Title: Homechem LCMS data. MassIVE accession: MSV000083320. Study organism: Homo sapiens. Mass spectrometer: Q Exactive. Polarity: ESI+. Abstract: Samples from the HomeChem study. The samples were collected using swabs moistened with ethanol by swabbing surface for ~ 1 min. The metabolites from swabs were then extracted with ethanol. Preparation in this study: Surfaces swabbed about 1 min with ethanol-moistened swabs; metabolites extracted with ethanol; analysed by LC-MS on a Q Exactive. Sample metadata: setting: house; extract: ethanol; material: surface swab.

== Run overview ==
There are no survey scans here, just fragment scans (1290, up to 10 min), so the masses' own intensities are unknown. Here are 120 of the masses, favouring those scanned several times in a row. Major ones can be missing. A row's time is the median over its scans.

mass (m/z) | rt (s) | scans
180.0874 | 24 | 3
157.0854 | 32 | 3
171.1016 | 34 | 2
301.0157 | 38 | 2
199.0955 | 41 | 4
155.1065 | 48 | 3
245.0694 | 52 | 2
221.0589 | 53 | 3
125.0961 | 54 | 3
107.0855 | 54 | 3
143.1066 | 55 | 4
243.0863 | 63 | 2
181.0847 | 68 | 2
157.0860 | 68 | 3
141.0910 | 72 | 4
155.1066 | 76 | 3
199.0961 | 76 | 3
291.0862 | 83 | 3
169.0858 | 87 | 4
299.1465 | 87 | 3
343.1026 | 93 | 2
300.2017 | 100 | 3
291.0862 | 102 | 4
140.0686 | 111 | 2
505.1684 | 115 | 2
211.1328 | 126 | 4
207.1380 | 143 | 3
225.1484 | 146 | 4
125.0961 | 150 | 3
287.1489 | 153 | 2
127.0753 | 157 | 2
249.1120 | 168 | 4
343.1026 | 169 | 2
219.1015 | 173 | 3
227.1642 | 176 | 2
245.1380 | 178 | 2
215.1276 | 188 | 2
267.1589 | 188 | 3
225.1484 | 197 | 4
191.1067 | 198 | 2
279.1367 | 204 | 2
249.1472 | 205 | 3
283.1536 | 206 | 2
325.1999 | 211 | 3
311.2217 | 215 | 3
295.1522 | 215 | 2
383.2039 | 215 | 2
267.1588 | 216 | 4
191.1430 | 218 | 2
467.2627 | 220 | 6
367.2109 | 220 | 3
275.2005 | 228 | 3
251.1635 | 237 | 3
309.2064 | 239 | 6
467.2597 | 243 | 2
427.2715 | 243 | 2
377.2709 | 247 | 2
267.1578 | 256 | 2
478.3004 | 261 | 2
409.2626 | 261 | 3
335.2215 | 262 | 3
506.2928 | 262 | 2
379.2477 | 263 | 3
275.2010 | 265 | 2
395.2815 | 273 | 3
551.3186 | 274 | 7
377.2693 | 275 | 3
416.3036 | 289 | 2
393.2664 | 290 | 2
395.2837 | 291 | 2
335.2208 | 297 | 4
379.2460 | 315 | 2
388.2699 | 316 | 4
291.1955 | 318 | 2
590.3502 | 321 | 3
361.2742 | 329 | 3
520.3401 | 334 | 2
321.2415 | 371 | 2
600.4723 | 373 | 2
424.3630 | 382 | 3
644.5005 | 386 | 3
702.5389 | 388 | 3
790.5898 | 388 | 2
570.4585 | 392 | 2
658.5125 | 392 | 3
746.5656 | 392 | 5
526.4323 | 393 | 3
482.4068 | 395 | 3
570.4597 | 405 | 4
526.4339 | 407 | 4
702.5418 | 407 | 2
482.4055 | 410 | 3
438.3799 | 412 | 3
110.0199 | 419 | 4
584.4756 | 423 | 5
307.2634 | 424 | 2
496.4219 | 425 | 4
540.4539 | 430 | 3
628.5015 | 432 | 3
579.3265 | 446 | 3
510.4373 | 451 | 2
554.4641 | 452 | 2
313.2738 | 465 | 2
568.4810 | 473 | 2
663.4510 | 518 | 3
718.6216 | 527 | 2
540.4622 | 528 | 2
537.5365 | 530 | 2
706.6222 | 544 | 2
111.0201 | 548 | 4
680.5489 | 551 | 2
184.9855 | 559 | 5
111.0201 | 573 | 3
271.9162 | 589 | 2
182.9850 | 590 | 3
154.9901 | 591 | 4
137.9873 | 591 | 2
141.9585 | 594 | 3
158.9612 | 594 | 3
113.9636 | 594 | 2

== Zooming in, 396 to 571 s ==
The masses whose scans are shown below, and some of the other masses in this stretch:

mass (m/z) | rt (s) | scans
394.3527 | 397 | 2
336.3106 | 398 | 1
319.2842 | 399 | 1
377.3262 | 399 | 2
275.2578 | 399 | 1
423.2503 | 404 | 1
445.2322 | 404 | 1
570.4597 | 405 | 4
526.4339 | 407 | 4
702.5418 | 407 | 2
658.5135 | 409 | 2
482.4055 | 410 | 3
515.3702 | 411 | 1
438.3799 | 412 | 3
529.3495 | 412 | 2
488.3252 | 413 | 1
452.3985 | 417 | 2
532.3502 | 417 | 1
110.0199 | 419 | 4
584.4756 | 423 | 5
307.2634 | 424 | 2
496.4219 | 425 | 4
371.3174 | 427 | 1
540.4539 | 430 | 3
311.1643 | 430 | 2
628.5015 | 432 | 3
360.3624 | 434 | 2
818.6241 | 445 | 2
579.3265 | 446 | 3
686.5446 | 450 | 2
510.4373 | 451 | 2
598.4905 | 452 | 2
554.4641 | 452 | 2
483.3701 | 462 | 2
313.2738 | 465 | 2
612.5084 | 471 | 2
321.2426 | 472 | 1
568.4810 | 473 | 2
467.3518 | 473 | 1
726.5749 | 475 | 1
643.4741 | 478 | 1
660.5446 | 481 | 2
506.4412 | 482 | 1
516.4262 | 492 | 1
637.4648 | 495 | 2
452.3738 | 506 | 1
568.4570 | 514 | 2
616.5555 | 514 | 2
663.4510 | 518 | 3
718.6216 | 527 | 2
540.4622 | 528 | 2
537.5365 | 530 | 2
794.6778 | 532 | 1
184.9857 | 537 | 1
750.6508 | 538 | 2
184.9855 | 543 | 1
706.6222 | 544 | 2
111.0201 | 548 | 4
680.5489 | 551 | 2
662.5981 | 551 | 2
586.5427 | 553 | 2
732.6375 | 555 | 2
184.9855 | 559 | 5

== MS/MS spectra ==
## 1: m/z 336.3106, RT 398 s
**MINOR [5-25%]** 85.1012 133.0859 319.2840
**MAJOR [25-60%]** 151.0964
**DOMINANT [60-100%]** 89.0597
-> Likely Triethylene Glycol Monododecyl Ether, CCCCCCCCCCCCOCCOCCOCCO or a close isomer (C18H38O4, [M+NH4]+). Estimated probability 0.72.
Peak assignments: m/z 85.1012 C6H13+ | m/z 151.0964 C6H15O4+ | m/z 319.2840 C18H39O4+

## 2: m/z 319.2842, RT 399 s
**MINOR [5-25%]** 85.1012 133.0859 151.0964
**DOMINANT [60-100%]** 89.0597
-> Comes out with scan 1, and together they fit one molecule, C18H38O4, as [M+NH4]+ there and [M+H]+ here. Triethylene Glycol Monododecyl Ether, C18H38O4, [M+H]+, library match (level 2). SMILES CCCCCCCCCCCCOCCOCCOCCO Chain, branch and double-bond positions are not determined.
Peak assignments: m/z 85.1012 C6H13+ | m/z 151.0964 C6H15O4+

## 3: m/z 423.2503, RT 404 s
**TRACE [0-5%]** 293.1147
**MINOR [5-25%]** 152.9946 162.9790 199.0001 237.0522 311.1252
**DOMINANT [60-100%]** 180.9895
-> [M+H]+ of C20H39O7P, probably dibutyl 2-dibutoxyphosphorylbutanedioate, CCCCOC(=O)CC(C(=O)OCCCC)P(=O)(OCCCC)OCCCC. Estimated probability 0.75.
Peak assignments: m/z 152.9946 C3H6O5P+ | m/z 162.9790 C4H4O5P+ | m/z 180.9895 C4H6O6P+ | m/z 199.0001 C4H8O7P+ | m/z 237.0522 C8H14O6P+ | m/z 293.1147 C12H22O6P+ | m/z 311.1252 C12H24O7P+
Chance of each structure for C20H39O7P [M+H]+: dibutyl 2-dibutoxyphosphorylbutanedioate, CCCCOC(=O)CC(C(=O)OCCCC)P(=O)(OCCCC)OCCCC: 0.75 | not listed: 0.25

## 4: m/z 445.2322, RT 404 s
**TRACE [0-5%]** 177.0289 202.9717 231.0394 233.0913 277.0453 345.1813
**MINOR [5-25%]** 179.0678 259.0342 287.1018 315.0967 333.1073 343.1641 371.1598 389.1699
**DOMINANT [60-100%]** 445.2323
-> Elutes with scan 3, and the two masses fit one molecule, C20H39O7P, as [M+H]+ there and [M+Na]+ here. Tentatively dibutyl 2-dibutoxyphosphorylbutanedioate, CCCCOC(=O)CC(C(=O)OCCCC)P(=O)(OCCCC)OCCCC (C20H39O7P, [M+Na]+). Estimated probability 0.54.
Peak assignments: m/z 177.0289 C4H11NaO4P+ | m/z 179.0678 C8H12NaO3+ | m/z 202.9717 C4H5NaO6P+ | m/z 231.0394 C7H13NaO5P+ | m/z 233.0913 C8H19NaO4P+ | m/z 259.0342 C8H13NaO6P+ | m/z 277.0453 C8H15NaO7P+ | m/z 287.1018 C11H21NaO5P+ | m/z 315.0967 C12H21NaO6P+ | m/z 333.1073 C12H23NaO7P+ | m/z 343.1641 C15H29NaO5P+ | m/z 371.1598 C16H29NaO6P+ | m/z 389.1699 C16H31NaO7P+ | m/z 445.2323 C20H39NaO7P+ precursor
Chance of each structure for C20H39O7P [M+Na]+: dibutyl 2-dibutoxyphosphorylbutanedioate, CCCCOC(=O)CC(C(=O)OCCCC)P(=O)(OCCCC)OCCCC: 0.54 | CC(C)COC(=O)CC(C(=O)OCC(C)C)P(=O)(OCC(C)C)OCC(C)C (in silico): 0.06 | not listed: 0.40

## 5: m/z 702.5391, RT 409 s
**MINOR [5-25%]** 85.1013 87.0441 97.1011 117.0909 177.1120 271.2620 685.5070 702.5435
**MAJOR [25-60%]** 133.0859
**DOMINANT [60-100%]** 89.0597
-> C35H76NO12+; most likely C35H72O12 as [M+NH4]+. No structure assigned. Estimated probability 0.80.
Peak assignments: m/z 85.1013 C6H13+ | m/z 87.0441 C4H7O2+ | m/z 89.0597 C4H9O2+ | m/z 97.1011 C7H13+ | m/z 117.0909 C6H13O2+ | m/z 133.0859 C6H13O3+ | m/z 177.1120 C8H17O4+ | m/z 271.2620 C17H35O2+ | m/z 685.5070 C35H73O12+ | m/z 702.5435 C35H76NO12+ precursor
Chance of each structure for C35H72O12 [M+NH4]+: CCCCCCCCCCCCCOCCOCCOCCOCCOCCOCCOCCOCCOCCOCCOCCO: 0.47 | CC(C)CCCCCCCCCCOCCOCCOCCOCCOCCOCCOCCOCCOCCOCCOCCO: 0.04 | not listed: 0.49

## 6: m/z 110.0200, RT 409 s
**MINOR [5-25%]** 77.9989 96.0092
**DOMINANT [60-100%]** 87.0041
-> Reads as inorganic or metal-containing ion. Estimated probability 0.92.

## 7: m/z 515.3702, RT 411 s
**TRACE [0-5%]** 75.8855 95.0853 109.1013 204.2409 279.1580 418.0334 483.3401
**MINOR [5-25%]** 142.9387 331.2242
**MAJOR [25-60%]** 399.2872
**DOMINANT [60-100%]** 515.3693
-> Ion formula probably C30H52NaO5+. Estimated probability 0.69.
Peak assignments: m/z 95.0853 C7H11+ | m/z 109.1013 C8H13+ | m/z 279.1580 C16H23O4+ | m/z 331.2242 C19H32NaO3+ | m/z 399.2872 C24H40NaO3+ | m/z 515.3693 C30H52NaO5+ precursor
Chance of each structure for C30H52O5 [M+Na]+: CCC(C)(C)C(=O)OC1CCC2(C)C(CCC3C2CC(O)C2(C)C(C(C)CCCOO)CCC32)C1: 0.12 | not listed: 0.88

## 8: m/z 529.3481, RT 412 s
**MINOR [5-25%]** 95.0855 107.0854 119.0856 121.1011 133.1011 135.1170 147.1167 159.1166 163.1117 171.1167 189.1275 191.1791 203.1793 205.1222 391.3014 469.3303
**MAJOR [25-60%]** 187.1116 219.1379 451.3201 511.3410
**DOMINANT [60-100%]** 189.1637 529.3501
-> Ion formula probably C30H50NaO6+. This scan alone may not settle the call. Estimated probability 0.80.
Peak assignments: m/z 95.0855 C7H11+ | m/z 107.0854 C8H11+ | m/z 119.0856 C9H11+ | m/z 121.1011 C9H13+ | m/z 133.1011 C10H13+ | m/z 135.1170 C10H15+ | m/z 147.1167 C11H15+ | m/z 159.1166 C12H15+ | m/z 163.1117 C11H15O+ | m/z 171.1167 C13H15+ | m/z 187.1116 C13H15O+ | m/z 189.1275 C13H17O+ | m/z 189.1637 C14H21+ | m/z 191.1791 C14H23+ | m/z 203.1793 C15H23+ | m/z 205.1222 C13H17O2+ | m/z 219.1379 C14H19O2+ | m/z 511.3410 C30H48NaO5+ | m/z 529.3501 C30H50NaO6+ precursor

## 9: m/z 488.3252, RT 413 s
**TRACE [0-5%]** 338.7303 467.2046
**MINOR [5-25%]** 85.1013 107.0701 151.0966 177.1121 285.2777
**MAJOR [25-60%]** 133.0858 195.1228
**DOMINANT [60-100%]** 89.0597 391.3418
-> Likely CCCCCCCCCCCCCCOCCOCCOCCOCCOS(=O)(=O)O or a close isomer (C22H46O8S, [M+NH4]+). Estimated probability 0.74.
Peak assignments: m/z 85.1013 C6H13+ | m/z 89.0597 C4H9O2+ | m/z 107.0701 C4H11O3+ | m/z 133.0858 C6H13O3+ | m/z 151.0966 C6H15O4+ | m/z 177.1121 C8H17O4+ | m/z 195.1228 C8H19O5+ | m/z 285.2777 C18H37O2+ | m/z 391.3418 C22H47O5+

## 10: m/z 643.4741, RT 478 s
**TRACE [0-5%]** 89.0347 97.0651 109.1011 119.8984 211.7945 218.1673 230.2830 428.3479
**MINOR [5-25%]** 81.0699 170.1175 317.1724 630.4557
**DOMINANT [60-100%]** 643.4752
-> C34H68NaO9+; most likely C34H68O9 as [M+Na]+. No structure assigned. Another ion of the same compound would help confirm this. Estimated probability 0.85.
Peak assignments: m/z 81.0699 C6H9+ | m/z 97.0651 C6H9O+ | m/z 109.1011 C8H13+ | m/z 218.1673 C15H22O+• | m/z 643.4752 C34H68NaO9+ precursor

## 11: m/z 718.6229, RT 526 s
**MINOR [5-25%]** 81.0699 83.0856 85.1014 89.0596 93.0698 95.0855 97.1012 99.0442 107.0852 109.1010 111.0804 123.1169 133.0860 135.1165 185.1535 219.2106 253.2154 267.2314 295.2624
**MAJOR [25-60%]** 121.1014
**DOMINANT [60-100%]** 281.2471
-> By mass alone: 135.1165 C10H15+, 133.0860 C6H13O3+, 123.1169 C9H15+, 121.1014 C9H13+, 111.0804 C7H11O+, 109.1010 C8H13+, 107.0852 C8H11+, 99.0442 C5H7O2+, 97.1012 C7H13+, 95.0855 C7H11+, 93.0698 C7H9+, 89.0596 C4H9O2+, 85.1014 C6H13+, 83.0856 C6H11+, 81.0699 C6H9+.

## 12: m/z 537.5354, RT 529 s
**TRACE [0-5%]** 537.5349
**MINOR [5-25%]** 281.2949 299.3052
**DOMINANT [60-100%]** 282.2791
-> Likely N-[2-(hexadecanoylamino)ethyl]hexadecanamide, CCCCCCCCCCCCCCCC(=O)NCCNC(=O)CCCCCCCCCCCCCCC or a close isomer (C34H68N2O2, [M+H]+). Estimated probability 0.73.
Peak assignments: m/z 281.2949 C18H37N2+ | m/z 282.2791 C18H36NO+ | m/z 299.3052 C18H39N2O+ | m/z 537.5349 C34H69N2O2+ precursor

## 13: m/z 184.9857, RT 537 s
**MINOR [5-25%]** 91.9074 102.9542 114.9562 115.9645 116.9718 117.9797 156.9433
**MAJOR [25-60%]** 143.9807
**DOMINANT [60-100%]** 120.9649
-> Reads as inorganic or metal-containing ion. Estimated probability 0.80.

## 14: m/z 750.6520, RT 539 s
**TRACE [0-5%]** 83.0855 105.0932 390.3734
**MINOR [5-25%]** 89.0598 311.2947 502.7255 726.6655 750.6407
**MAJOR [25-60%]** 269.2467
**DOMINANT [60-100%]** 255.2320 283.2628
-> Formula candidates: C46H89NO4P+ 0.36. By mass alone: 89.0598 C4H9O2+.

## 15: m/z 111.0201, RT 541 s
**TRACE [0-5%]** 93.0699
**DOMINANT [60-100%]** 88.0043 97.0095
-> Ion formula probably C2H8O3P+. This scan alone may not settle the call. Much of the strong signal is not assigned to this ion.

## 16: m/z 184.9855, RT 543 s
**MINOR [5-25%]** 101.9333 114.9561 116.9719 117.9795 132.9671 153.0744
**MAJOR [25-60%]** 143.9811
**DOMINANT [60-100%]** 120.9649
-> Reads as inorganic or metal-containing ion. Estimated probability 0.80.

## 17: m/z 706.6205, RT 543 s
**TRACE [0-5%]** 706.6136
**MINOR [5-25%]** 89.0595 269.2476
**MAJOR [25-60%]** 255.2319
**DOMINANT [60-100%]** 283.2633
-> Formula candidates: C40H84NO8+ 0.56. Under C40H84NO8+: fragment formulas: 283.2633 C18H35O2+, 269.2476 C17H33O2+, 255.2319 C16H31O2+.

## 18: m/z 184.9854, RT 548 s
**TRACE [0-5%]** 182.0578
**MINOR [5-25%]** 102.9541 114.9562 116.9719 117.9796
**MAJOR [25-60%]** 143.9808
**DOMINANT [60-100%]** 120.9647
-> Reads as inorganic or metal-containing ion. Estimated probability 0.80.

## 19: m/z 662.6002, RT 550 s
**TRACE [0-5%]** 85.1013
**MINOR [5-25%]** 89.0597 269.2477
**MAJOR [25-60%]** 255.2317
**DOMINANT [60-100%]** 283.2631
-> Formula candidates: C42H81NO2P+ 0.29. By mass alone: 89.0597 C4H9O2+.

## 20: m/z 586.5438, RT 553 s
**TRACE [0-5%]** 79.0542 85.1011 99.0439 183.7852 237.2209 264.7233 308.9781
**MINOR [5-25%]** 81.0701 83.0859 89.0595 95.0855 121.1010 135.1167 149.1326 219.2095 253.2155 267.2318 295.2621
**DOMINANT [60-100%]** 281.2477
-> By mass alone: 149.1326 C11H17+, 135.1167 C10H15+, 121.1010 C9H13+, 95.0855 C7H11+, 89.0595 C4H9O2+, 83.0859 C6H11+, 81.0701 C6H9+.

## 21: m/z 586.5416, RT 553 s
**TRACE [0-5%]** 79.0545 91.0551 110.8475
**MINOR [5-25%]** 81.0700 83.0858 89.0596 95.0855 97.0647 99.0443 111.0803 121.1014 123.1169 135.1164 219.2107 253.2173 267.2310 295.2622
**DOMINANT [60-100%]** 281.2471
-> Formula candidates: C35H72NO5+ 0.83. The first would be C35H68O5 as [M+NH4]+. Under C35H72NO5+: assigned ions: 295.2622 C19H35O2+, 281.2471 C18H33O2+, 267.2310 C17H31O2+, 219.2107 C16H27+, 135.1164 C10H15+, 123.1169 C9H15+, 121.1014 C9H13+, 111.0803 C7H11O+, 99.0443 C5H7O2+, 97.0647 C6H9O+, 95.0855 C7H11+, 91.0551 C7H7+, 83.0858 C6H11+, 81.0700 C6H9+, 79.0545 C6H7+.

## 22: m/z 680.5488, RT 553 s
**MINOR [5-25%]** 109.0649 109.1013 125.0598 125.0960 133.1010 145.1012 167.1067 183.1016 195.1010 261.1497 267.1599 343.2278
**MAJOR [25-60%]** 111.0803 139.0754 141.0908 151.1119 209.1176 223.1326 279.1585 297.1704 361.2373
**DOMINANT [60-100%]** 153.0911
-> By mass alone: 151.1119 C10H15O+, 145.1012 C11H13+, 141.0908 C8H13O2+, 133.1010 C10H13+, 125.0960 C8H13O+, 125.0598 C7H9O2+, 111.0803 C7H11O+, 109.1013 C8H13+, 109.0649 C7H9O+.

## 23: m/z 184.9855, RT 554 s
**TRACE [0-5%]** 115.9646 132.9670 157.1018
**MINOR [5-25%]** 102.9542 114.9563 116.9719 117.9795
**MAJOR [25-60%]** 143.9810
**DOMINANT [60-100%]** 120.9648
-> Reads as inorganic or metal-containing ion. Estimated probability 0.80.

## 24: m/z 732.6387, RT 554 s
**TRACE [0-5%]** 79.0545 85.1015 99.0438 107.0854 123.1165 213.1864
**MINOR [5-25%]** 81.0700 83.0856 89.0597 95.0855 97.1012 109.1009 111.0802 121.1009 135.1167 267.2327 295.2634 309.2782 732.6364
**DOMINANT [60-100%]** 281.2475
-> By mass alone: 135.1167 C10H15+, 121.1009 C9H13+, 111.0802 C7H11O+, 109.1009 C8H13+, 97.1012 C7H13+, 95.0855 C7H11+, 89.0597 C4H9O2+, 83.0856 C6H11+, 81.0700 C6H9+.

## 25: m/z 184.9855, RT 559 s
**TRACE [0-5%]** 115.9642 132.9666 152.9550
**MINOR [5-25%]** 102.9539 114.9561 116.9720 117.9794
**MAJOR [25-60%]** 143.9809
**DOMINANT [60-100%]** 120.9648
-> Reads as inorganic or metal-containing ion. Estimated probability 0.80.

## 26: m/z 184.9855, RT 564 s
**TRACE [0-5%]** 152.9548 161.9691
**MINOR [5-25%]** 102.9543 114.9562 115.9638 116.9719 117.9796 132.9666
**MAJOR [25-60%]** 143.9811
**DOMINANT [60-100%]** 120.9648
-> Reads as inorganic or metal-containing ion. Estimated probability 0.80.

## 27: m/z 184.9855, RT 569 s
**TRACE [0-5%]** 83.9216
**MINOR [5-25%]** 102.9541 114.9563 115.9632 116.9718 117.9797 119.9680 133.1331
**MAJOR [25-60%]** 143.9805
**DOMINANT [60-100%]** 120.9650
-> Reads as inorganic or metal-containing ion. Estimated probability 0.80.

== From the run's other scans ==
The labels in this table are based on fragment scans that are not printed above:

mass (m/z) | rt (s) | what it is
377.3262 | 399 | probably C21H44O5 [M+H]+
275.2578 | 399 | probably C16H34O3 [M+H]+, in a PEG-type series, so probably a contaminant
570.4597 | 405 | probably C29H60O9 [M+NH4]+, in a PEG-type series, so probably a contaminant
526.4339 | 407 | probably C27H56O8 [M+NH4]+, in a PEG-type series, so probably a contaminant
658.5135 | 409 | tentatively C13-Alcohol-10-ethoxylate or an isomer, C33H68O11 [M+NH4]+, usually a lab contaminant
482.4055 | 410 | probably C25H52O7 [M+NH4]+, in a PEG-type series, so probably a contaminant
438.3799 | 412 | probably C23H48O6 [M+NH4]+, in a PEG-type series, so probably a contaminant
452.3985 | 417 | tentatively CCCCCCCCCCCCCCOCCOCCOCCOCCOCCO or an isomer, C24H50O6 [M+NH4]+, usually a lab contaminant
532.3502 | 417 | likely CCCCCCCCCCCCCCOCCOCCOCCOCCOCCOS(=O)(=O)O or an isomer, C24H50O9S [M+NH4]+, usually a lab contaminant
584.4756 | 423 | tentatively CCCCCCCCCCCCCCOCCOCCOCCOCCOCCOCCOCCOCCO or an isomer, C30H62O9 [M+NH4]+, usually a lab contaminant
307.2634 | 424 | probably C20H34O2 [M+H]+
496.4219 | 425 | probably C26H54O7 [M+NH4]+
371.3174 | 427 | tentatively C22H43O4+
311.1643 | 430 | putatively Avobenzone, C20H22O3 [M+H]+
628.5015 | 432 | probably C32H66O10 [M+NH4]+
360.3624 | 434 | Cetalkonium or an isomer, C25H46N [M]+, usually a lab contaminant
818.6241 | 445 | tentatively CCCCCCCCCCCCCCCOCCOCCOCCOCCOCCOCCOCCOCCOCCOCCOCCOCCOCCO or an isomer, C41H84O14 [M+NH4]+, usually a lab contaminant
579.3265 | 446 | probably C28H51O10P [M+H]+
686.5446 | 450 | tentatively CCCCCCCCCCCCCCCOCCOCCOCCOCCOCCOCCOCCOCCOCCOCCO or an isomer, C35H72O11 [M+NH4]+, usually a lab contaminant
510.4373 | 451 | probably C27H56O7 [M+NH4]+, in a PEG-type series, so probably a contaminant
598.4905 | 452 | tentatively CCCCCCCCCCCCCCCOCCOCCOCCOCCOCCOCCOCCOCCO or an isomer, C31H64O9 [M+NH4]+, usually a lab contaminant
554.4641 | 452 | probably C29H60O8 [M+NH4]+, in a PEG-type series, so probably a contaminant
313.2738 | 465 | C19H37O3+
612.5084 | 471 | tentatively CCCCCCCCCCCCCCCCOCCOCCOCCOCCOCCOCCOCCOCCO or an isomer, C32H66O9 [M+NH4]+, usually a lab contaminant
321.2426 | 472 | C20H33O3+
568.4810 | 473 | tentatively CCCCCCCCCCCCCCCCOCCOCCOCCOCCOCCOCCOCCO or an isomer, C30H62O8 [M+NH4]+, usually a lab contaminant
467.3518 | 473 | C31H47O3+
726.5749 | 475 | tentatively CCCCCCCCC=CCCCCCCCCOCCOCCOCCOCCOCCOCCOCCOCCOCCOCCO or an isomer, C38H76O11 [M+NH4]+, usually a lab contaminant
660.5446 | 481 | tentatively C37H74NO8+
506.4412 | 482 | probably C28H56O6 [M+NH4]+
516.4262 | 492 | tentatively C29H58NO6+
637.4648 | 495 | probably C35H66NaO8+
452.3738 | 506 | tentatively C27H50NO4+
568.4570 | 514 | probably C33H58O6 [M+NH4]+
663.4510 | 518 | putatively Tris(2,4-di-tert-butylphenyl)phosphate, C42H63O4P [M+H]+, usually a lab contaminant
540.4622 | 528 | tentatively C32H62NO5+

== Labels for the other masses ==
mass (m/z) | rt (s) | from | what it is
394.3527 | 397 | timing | probably [M+NH4]+ of the molecule that gives 377.3262 (C21H44O5)
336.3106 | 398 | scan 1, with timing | probably [M+NH4]+ of the molecule that gives 319.2842 (putatively Triethylene Glycol Monododecyl Ether or an isomer), usually a lab contaminant
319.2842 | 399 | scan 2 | putatively Triethylene Glycol Monododecyl Ether or an isomer, C18H38O4 [M+H]+, usually a lab contaminant
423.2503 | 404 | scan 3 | likely dibutyl 2-dibutoxyphosphorylbutanedioate, C20H39O7P [M+H]+, usually a lab contaminant
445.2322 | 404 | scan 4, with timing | probably [M+Na]+ of the molecule that gives 423.2503 (likely dibutyl 2-dibutoxyphosphorylbutanedioate), usually a lab contaminant
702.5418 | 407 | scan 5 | probably C35H72O12 [M+NH4]+
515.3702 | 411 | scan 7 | tentatively C30H52NaO5+
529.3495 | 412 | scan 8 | tentatively C30H50NaO6+
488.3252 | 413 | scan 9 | likely CCCCCCCCCCCCCCOCCOCCOCCOCCOS(=O)(=O)O or an isomer, C22H46O8S [M+NH4]+, usually a lab contaminant
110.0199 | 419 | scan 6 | probably an inorganic or metal-containing ion
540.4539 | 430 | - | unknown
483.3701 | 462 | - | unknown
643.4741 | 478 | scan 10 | probably C34H68O9 [M+Na]+
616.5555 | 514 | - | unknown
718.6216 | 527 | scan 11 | unknown
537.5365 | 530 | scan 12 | likely N-[2-(hexadecanoylamino)ethyl]hexadecanamide or an isomer, C34H68N2O2 [M+H]+, usually a lab contaminant
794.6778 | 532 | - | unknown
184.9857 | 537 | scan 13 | probably an inorganic or metal-containing ion
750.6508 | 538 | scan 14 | unknown
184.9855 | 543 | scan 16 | probably an inorganic or metal-containing ion
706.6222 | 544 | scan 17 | unknown
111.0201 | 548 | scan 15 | tentatively C2H8O3P+ (the spectrum may be mixed)
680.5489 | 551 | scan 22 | unknown
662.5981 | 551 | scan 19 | unknown
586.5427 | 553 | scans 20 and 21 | unknown
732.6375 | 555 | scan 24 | unknown
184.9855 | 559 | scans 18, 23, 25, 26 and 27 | probably an inorganic or metal-containing ion

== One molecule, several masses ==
- At 399 s, 2 masses probably come from one molecule, putatively Triethylene Glycol Monododecyl Ether or an isomer (C18H38O4), usually a lab contaminant: 319.2842 [M+H]+ and 336.3106 [M+NH4]+.
- At 399 s, 2 masses probably come from one molecule, C21H44O5: 377.3262 [M+H]+ and 394.3527 [M+NH4]+.
- At 404 s, 2 masses probably come from one molecule, likely dibutyl 2-dibutoxyphosphorylbutanedioate (C20H39O7P), usually a lab contaminant: 423.2503 [M+H]+ and 445.2322 [M+Na]+.